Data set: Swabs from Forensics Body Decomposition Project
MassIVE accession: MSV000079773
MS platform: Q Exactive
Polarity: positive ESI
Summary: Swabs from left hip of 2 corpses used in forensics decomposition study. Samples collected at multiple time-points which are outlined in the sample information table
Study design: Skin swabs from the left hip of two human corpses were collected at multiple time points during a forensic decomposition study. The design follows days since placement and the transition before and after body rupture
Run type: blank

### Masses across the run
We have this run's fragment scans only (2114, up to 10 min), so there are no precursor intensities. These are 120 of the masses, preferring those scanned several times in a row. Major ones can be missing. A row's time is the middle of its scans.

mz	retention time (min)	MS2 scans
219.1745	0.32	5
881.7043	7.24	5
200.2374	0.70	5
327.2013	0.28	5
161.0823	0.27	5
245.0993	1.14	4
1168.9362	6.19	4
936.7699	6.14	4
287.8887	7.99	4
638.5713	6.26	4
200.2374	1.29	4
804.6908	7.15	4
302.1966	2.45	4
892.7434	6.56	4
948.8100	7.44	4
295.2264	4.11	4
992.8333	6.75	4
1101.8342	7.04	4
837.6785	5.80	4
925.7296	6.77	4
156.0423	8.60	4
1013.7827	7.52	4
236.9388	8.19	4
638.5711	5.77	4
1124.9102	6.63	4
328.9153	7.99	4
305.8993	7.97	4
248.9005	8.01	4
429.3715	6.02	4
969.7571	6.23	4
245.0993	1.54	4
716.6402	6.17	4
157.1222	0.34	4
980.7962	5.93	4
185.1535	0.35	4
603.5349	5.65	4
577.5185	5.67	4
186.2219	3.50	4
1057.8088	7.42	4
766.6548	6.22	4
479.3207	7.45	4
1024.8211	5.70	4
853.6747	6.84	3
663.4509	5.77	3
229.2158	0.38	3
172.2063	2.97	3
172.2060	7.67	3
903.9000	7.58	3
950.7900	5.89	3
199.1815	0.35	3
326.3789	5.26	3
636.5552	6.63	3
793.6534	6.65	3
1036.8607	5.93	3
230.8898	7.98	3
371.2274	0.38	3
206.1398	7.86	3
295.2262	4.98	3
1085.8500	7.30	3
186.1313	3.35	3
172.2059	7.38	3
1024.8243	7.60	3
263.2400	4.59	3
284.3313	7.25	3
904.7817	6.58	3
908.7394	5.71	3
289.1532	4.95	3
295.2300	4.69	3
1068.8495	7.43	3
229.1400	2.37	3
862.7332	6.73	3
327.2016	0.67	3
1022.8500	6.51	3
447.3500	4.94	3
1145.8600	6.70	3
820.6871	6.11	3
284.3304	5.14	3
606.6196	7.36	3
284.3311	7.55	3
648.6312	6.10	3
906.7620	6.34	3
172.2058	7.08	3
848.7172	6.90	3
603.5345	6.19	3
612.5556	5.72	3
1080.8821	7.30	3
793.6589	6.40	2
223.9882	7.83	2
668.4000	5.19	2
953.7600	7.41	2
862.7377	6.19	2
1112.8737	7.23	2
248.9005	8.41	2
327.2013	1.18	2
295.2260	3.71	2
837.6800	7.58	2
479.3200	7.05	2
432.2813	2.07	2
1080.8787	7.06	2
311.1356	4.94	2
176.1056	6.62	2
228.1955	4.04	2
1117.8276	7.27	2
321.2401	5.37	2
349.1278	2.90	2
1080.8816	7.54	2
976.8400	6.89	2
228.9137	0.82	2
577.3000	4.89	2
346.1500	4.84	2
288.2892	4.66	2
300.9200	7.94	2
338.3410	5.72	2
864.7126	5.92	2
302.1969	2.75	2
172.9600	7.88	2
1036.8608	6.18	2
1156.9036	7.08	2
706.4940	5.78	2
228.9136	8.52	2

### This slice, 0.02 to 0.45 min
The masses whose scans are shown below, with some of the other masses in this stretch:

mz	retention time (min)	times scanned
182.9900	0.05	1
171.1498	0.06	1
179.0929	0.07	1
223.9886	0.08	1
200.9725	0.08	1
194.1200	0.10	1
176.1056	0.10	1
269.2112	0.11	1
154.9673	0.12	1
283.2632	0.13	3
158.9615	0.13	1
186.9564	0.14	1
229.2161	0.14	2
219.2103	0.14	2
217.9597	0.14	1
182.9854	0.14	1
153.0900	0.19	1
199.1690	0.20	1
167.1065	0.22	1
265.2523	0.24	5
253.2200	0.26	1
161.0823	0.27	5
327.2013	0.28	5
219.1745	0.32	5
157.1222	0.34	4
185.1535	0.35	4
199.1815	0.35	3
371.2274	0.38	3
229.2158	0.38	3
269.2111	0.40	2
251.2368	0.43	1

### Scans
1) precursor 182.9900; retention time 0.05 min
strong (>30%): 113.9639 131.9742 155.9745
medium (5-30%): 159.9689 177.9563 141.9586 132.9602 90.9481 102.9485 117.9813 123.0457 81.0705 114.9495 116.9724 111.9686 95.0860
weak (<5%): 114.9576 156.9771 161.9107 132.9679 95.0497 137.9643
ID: Reads as inorganic or metal-containing ion.

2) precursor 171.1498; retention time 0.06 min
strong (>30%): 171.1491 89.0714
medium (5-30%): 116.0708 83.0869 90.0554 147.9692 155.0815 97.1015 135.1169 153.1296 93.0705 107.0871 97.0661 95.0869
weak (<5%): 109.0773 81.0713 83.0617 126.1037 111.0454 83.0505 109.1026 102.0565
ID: Ion formula probably C9H19N2O+.
Peaks:
  81.0713 C6H9+ (loss of C3H10N2O)
  83.0505 C5H7O+ (loss of C4H12N2)
  83.0617 C4H7N2+ (loss of C5H12O)
  83.0869 C6H11+ (loss of C3H8N2O)
  89.0714 C3H9N2O+ (loss of C6H10)
  93.0705 C7H9+
  95.0869 C7H11+ (loss of C2H8N2O)
  97.0661 C6H9O+ (loss of C3H10N2)
  97.1015 C7H13+ (loss of C2H6N2O)
  107.0871 C8H11+
  109.0773 C6H9N2+
  109.1026 C8H13+ (loss of CH6N2O)
  171.1491 C9H19N2O+ (precursor)

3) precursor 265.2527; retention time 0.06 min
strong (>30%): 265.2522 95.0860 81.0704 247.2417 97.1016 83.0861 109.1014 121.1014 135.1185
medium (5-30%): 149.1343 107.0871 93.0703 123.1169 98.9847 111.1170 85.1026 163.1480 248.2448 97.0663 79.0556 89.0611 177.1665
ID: Ion formula C18H33O+; adduct and structure open. Class: Fatty Acyls.
Peaks:
  79.0556 C6H7+ (loss of C12H26O)
  81.0704 C6H9+ (loss of C12H24O)
  83.0861 C6H11+ (loss of C12H22O)
  85.1026 C6H13+ (loss of C12H20O)
  93.0703 C7H9+ (loss of C11H24O)
  95.0860 C7H11+ (loss of C11H22O)
  97.0663 C6H9O+ (loss of C12H24)
  97.1016 C7H13+ (loss of C11H20O)
  107.0871 C8H11+ (loss of C10H22O)
  109.1014 C8H13+ (loss of C10H20O)
  111.1170 C8H15+ (loss of C10H18O)
  121.1014 C9H13+ (loss of C9H20O)
  123.1169 C9H15+ (loss of C9H18O)
  135.1185 C10H15+ (loss of C8H18O)
  163.1480 C12H19+ (loss of C6H14O)
  247.2417 C18H31+ (loss of H2O)
  265.2522 C18H33O+ (precursor)

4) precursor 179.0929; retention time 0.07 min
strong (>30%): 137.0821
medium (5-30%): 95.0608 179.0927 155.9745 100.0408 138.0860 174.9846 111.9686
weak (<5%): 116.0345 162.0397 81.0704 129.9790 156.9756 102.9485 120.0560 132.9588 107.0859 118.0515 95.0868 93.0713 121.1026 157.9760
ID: Ion formula probably C8H11N4O+.
Peaks:
  81.0704 C6H9+ (loss of C2H2N4O)
  95.0608 C5H7N2+ (loss of C3H4N2O)
  137.0821 C6H9N4+ (loss of C2H2O)
  179.0927 C8H11N4O+ (precursor)

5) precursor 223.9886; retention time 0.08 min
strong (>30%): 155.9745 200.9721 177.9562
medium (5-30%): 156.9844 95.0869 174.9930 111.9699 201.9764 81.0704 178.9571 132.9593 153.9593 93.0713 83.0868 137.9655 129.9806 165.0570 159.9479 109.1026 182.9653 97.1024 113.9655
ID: Reads as inorganic or metal-containing ion.

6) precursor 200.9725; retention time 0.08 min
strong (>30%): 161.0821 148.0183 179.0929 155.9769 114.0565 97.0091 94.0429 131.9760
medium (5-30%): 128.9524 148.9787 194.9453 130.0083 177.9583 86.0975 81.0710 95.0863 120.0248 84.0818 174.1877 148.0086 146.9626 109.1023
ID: Reads as inorganic or metal-containing ion. This scan alone may not settle the call.

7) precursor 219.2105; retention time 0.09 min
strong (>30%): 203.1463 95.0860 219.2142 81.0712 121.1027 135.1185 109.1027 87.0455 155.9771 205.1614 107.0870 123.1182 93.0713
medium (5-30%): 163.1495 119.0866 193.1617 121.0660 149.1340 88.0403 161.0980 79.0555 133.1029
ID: Ion formula C16H27+; adduct and structure open.
Peaks:
  79.0555 C6H7+ (loss of C10H20)
  81.0712 C6H9+ (loss of C10H18)
  93.0713 C7H9+ (loss of C9H18)
  95.0860 C7H11+ (loss of C9H16)
  107.0870 C8H11+ (loss of C8H16)
  109.1027 C8H13+ (loss of C8H14)
  119.0866 C9H11+ (loss of C7H16)
  121.1027 C9H13+ (loss of C7H14)
  123.1182 C9H15+ (loss of C7H12)
  133.1029 C10H13+ (loss of C6H14)
  135.1185 C10H15+ (loss of C6H12)
  149.1340 C11H17+ (loss of C5H10)
  163.1495 C12H19+ (loss of C4H8)

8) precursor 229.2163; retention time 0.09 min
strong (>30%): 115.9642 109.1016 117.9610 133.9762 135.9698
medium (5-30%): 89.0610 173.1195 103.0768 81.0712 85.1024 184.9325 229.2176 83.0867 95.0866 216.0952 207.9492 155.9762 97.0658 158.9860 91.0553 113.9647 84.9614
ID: Likely formula C14H28O2 ([M+H]+, ion C14H29O2+).

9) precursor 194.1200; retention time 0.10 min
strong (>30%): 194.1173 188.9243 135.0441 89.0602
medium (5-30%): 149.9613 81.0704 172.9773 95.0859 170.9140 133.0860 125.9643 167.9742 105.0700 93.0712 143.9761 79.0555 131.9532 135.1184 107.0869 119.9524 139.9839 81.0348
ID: Ion formula probably C11H16NO2+.

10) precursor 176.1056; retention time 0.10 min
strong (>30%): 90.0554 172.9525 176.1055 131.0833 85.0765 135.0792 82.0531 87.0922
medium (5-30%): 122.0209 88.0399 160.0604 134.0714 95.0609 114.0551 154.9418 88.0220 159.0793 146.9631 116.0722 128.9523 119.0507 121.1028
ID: Ion formula probably C11H14NO+. This spectrum alone may not be enough to confirm it. Much of the strong signal is not assigned to this ion.

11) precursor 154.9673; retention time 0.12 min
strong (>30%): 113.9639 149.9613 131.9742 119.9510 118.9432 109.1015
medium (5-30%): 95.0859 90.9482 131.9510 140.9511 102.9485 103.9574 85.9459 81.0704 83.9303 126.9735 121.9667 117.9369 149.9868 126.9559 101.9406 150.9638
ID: Reads as inorganic or metal-containing ion.

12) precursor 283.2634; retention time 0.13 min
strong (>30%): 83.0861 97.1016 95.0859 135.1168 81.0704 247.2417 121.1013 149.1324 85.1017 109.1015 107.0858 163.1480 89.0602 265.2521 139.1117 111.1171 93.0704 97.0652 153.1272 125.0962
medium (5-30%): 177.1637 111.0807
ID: Ion formula C18H35O2+; adduct and structure open.
Peaks:
  81.0704 C6H9+
  83.0861 C6H11+
  85.1017 C6H13+ (loss of C12H22O2)
  93.0704 C7H9+
  95.0859 C7H11+ (loss of C11H24O2)
  97.0652 C6H9O+ (loss of C12H26O)
  97.1016 C7H13+ (loss of C11H22O2)
  107.0858 C8H11+
  109.1015 C8H13+ (loss of C10H22O2)
  111.0807 C7H11O+ (loss of C11H24O)
  111.1171 C8H15+ (loss of C10H20O2)
  121.1013 C9H13+
  125.0962 C8H13O+ (loss of C10H22O)
  135.1168 C10H15+
  139.1117 C9H15O+ (loss of C9H20O)
  149.1324 C11H17+
  153.1272 C10H17O+ (loss of C8H18O)
  247.2417 C18H31+ (loss of 2 H2O)
  265.2521 C18H33O+ (loss of H2O)

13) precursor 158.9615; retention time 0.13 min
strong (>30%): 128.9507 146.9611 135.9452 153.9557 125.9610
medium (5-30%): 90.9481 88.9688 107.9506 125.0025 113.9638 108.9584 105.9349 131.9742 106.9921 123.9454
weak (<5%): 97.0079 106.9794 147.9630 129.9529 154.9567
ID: Reads as salt cluster ion.

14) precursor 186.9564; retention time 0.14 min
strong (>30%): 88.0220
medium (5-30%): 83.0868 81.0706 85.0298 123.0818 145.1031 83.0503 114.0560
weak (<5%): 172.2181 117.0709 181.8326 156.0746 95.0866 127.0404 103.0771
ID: Reads as inorganic or metal-containing ion. This scan alone may not settle the call.

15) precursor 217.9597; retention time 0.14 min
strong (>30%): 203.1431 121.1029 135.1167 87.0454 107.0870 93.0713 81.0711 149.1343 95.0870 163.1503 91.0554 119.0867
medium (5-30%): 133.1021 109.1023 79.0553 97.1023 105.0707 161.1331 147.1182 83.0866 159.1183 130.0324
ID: Unassigned.

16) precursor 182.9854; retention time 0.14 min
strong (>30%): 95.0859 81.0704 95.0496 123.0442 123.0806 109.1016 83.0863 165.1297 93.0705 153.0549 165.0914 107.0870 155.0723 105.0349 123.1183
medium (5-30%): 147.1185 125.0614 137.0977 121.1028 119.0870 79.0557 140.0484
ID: Reads as inorganic or metal-containing ion. This scan alone may not settle the call.

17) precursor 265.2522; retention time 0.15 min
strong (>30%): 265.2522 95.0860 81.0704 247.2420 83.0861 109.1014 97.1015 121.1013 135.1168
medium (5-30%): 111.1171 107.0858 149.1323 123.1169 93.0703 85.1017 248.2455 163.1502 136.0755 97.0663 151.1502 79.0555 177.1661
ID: Ion formula C18H33O+; adduct and structure open.
Peaks:
  79.0555 C6H7+ (loss of C12H26O)
  81.0704 C6H9+ (loss of C12H24O)
  83.0861 C6H11+ (loss of C12H22O)
  85.1017 C6H13+ (loss of C12H20O)
  93.0703 C7H9+ (loss of C11H24O)
  95.0860 C7H11+ (loss of C11H22O)
  97.0663 C6H9O+ (loss of C12H24)
  97.1015 C7H13+ (loss of C11H20O)
  107.0858 C8H11+ (loss of C10H22O)
  109.1014 C8H13+ (loss of C10H20O)
  111.1171 C8H15+ (loss of C10H18O)
  121.1013 C9H13+ (loss of C9H20O)
  123.1169 C9H15+ (loss of C9H18O)
  135.1168 C10H15+ (loss of C8H18O)
  149.1323 C11H17+ (loss of C7H16O)
  247.2420 C18H31+ (loss of H2O)
  265.2522 C18H33O+ (precursor)

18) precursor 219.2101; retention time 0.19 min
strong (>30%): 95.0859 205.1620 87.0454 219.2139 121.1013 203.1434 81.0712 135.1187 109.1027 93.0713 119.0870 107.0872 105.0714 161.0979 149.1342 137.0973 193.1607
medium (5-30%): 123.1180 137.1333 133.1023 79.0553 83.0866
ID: Ion formula C16H27+; adduct and structure open.
Peaks:
  79.0553 C6H7+ (loss of C10H20)
  81.0712 C6H9+ (loss of C10H18)
  83.0866 C6H11+ (loss of C10H16)
  93.0713 C7H9+ (loss of C9H18)
  95.0859 C7H11+ (loss of C9H16)
  105.0714 C8H9+ (loss of C8H18)
  107.0872 C8H11+ (loss of C8H16)
  109.1027 C8H13+ (loss of C8H14)
  119.0870 C9H11+ (loss of C7H16)
  121.1013 C9H13+ (loss of C7H14)
  123.1180 C9H15+ (loss of C7H12)
  133.1023 C10H13+ (loss of C6H14)
  137.1333 C10H17+ (loss of C6H10)
  149.1342 C11H17+ (loss of C5H10)
  219.2139 C16H27+ (precursor)

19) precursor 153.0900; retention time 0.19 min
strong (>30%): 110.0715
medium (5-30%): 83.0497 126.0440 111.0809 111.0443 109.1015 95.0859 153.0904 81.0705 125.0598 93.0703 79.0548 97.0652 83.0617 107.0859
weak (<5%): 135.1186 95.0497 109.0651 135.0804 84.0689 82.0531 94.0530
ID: Ion formula probably C9H13O2+.

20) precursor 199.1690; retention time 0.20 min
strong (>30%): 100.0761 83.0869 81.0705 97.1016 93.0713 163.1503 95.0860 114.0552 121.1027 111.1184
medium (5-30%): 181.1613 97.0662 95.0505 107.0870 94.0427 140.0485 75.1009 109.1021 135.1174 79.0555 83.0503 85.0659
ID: Ion formula C12H23O2+; adduct and structure open.
Peaks:
  79.0555 C6H7+
  81.0705 C6H9+ (loss of C6H14O2)
  83.0503 C5H7O+ (loss of C7H16O)
  83.0869 C6H11+ (loss of C6H12O2)
  85.0659 C5H9O+ (loss of C7H14O)
  93.0713 C7H9+
  95.0505 C6H7O+
  95.0860 C7H11+ (loss of C5H12O2)
  97.0662 C6H9O+ (loss of C6H14O)
  97.1016 C7H13+ (loss of C5H10O2)
  107.0870 C8H11+
  109.1021 C8H13+ (loss of C4H10O2)
  111.1184 C8H15+ (loss of C4H8O2)
  121.1027 C9H13+
  135.1174 C10H15+

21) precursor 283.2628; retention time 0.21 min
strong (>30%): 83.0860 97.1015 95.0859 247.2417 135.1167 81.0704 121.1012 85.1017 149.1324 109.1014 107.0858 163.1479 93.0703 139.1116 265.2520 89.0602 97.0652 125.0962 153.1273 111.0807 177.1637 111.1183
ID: Ion formula C18H35O2+; adduct and structure open.
Peaks:
  81.0704 C6H9+
  83.0860 C6H11+
  85.1017 C6H13+ (loss of C12H22O2)
  93.0703 C7H9+
  95.0859 C7H11+ (loss of C11H24O2)
  97.0652 C6H9O+ (loss of C12H26O)
  97.1015 C7H13+ (loss of C11H22O2)
  107.0858 C8H11+
  109.1014 C8H13+ (loss of C10H22O2)
  111.0807 C7H11O+ (loss of C11H24O)
  111.1183 C8H15+ (loss of C10H20O2)
  121.1012 C9H13+
  125.0962 C8H13O+ (loss of C10H22O)
  135.1167 C10H15+
  139.1116 C9H15O+ (loss of C9H20O)
  149.1324 C11H17+
  153.1273 C10H17O+ (loss of C8H18O)
  247.2417 C18H31+ (loss of 2 H2O)
  265.2520 C18H33O+ (loss of H2O)

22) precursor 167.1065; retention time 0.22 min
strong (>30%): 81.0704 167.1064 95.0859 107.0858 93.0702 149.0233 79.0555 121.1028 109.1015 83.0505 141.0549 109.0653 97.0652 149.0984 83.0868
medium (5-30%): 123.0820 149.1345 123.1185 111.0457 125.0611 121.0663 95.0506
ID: Ion formula C10H15O2+; adduct and structure open.
Peaks:
  79.0555 C6H7+ (loss of C4H8O2)
  81.0704 C6H9+ (loss of C4H6O2)
  83.0505 C5H7O+ (loss of C5H8O)
  83.0868 C6H11+ (loss of C4H4O2)
  93.0702 C7H9+ (loss of C3H6O2)
  95.0506 C6H7O+ (loss of C4H8O)
  95.0859 C7H11+ (loss of C3H4O2)
  97.0652 C6H9O+ (loss of C4H6O)
  107.0858 C8H11+ (loss of C2H4O2)
  109.0653 C7H9O+ (loss of C3H6O)
  109.1015 C8H13+ (loss of C2H2O2)
  121.0663 C8H9O+ (loss of C2H6O)
  121.1028 C9H13+ (loss of CH2O2)
  123.0820 C8H11O+ (loss of C2H4O)
  125.0611 C7H9O2+ (loss of C3H6)
  167.1064 C10H15O2+ (precursor)

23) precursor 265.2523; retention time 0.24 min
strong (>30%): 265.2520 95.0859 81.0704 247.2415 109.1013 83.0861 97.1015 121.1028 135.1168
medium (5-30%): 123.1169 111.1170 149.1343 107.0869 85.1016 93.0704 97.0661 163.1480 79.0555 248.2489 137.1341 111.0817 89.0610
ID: Ion formula C18H33O+; adduct and structure open.
Peaks:
  79.0555 C6H7+ (loss of C12H26O)
  81.0704 C6H9+ (loss of C12H24O)
  83.0861 C6H11+ (loss of C12H22O)
  85.1016 C6H13+ (loss of C12H20O)
  93.0704 C7H9+ (loss of C11H24O)
  95.0859 C7H11+ (loss of C11H22O)
  97.0661 C6H9O+ (loss of C12H24)
  97.1015 C7H13+ (loss of C11H20O)
  107.0869 C8H11+ (loss of C10H22O)
  109.1013 C8H13+ (loss of C10H20O)
  111.0817 C7H11O+ (loss of C11H22)
  111.1170 C8H15+ (loss of C10H18O)
  121.1028 C9H13+ (loss of C9H20O)
  123.1169 C9H15+ (loss of C9H18O)
  135.1168 C10H15+ (loss of C8H18O)
  137.1341 C10H17+ (loss of C8H16O)
  163.1480 C12H19+ (loss of C6H14O)
  247.2415 C18H31+ (loss of H2O)
  265.2520 C18H33O+ (precursor)

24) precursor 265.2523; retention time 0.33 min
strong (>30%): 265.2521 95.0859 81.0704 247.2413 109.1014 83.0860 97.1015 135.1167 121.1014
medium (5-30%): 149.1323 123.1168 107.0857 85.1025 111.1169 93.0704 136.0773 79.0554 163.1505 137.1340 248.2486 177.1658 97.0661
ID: Ion formula C18H33O+; adduct and structure open.
Peaks:
  79.0554 C6H7+ (loss of C12H26O)
  81.0704 C6H9+ (loss of C12H24O)
  83.0860 C6H11+ (loss of C12H22O)
  85.1025 C6H13+ (loss of C12H20O)
  93.0704 C7H9+ (loss of C11H24O)
  95.0859 C7H11+ (loss of C11H22O)
  97.0661 C6H9O+ (loss of C12H24)
  97.1015 C7H13+ (loss of C11H20O)
  107.0857 C8H11+ (loss of C10H22O)
  109.1014 C8H13+ (loss of C10H20O)
  111.1169 C8H15+ (loss of C10H18O)
  121.1014 C9H13+ (loss of C9H20O)
  123.1168 C9H15+ (loss of C9H18O)
  135.1167 C10H15+ (loss of C8H18O)
  137.1340 C10H17+ (loss of C8H16O)
  149.1323 C11H17+ (loss of C7H16O)
  247.2413 C18H31+ (loss of H2O)
  265.2521 C18H33O+ (precursor)

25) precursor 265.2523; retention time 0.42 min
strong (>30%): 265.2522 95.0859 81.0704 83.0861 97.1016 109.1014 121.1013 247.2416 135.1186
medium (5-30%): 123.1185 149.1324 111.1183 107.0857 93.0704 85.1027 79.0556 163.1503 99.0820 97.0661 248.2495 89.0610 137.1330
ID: Ion formula C18H33O+; adduct and structure open. Class: Fatty Acyls.
Peaks:
  79.0556 C6H7+ (loss of C12H26O)
  81.0704 C6H9+ (loss of C12H24O)
  83.0861 C6H11+ (loss of C12H22O)
  85.1027 C6H13+ (loss of C12H20O)
  93.0704 C7H9+ (loss of C11H24O)
  95.0859 C7H11+ (loss of C11H22O)
  97.0661 C6H9O+ (loss of C12H24)
  97.1016 C7H13+ (loss of C11H20O)
  99.0820 C6H11O+ (loss of C12H22)
  107.0857 C8H11+ (loss of C10H22O)
  109.1014 C8H13+ (loss of C10H20O)
  111.1183 C8H15+ (loss of C10H18O)
  121.1013 C9H13+ (loss of C9H20O)
  123.1185 C9H15+ (loss of C9H18O)
  137.1330 C10H17+ (loss of C8H16O)
  149.1324 C11H17+ (loss of C7H16O)
  247.2416 C18H31+ (loss of H2O)
  265.2522 C18H33O+ (precursor)

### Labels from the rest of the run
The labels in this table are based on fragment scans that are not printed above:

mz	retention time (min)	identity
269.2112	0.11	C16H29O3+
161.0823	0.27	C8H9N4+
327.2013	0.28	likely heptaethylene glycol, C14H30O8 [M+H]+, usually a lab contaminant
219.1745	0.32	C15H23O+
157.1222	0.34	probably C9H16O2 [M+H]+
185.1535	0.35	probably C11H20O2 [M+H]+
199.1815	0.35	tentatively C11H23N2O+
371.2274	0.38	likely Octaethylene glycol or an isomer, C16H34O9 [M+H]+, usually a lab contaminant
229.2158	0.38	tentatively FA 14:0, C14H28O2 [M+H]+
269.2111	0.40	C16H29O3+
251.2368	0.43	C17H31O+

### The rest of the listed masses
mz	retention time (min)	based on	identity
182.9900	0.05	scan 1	probably an inorganic or metal-containing ion
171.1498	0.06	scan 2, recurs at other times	tentatively C9H19N2O+ (perhaps background, or a peak's tail)
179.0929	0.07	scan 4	tentatively C8H11N4O+
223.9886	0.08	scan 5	probably an inorganic or metal-containing ion
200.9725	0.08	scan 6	probably an inorganic or metal-containing ion
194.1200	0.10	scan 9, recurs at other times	tentatively C11H16NO2+ (perhaps background, or a peak's tail)
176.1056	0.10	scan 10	tentatively C11H14NO+ (the spectrum may be mixed)
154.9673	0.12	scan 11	probably an inorganic or metal-containing ion
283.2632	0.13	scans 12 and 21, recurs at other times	C18H35O2+ (perhaps background, or a peak's tail)
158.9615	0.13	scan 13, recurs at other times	probably a salt cluster ion (perhaps background, or a peak's tail)
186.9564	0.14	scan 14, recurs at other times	probably an inorganic or metal-containing ion (perhaps background, or a peak's tail)
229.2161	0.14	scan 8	probably C14H28O2 [M+H]+
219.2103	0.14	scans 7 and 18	C16H27+
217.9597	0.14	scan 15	unassigned
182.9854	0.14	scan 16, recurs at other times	probably an inorganic or metal-containing ion (perhaps background, or a peak's tail)
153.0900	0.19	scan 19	tentatively C9H13O2+
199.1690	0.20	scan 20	C12H23O2+
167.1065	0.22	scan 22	C10H15O2+
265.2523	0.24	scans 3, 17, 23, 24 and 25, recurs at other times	C18H33O+ (perhaps background, or a peak's tail)
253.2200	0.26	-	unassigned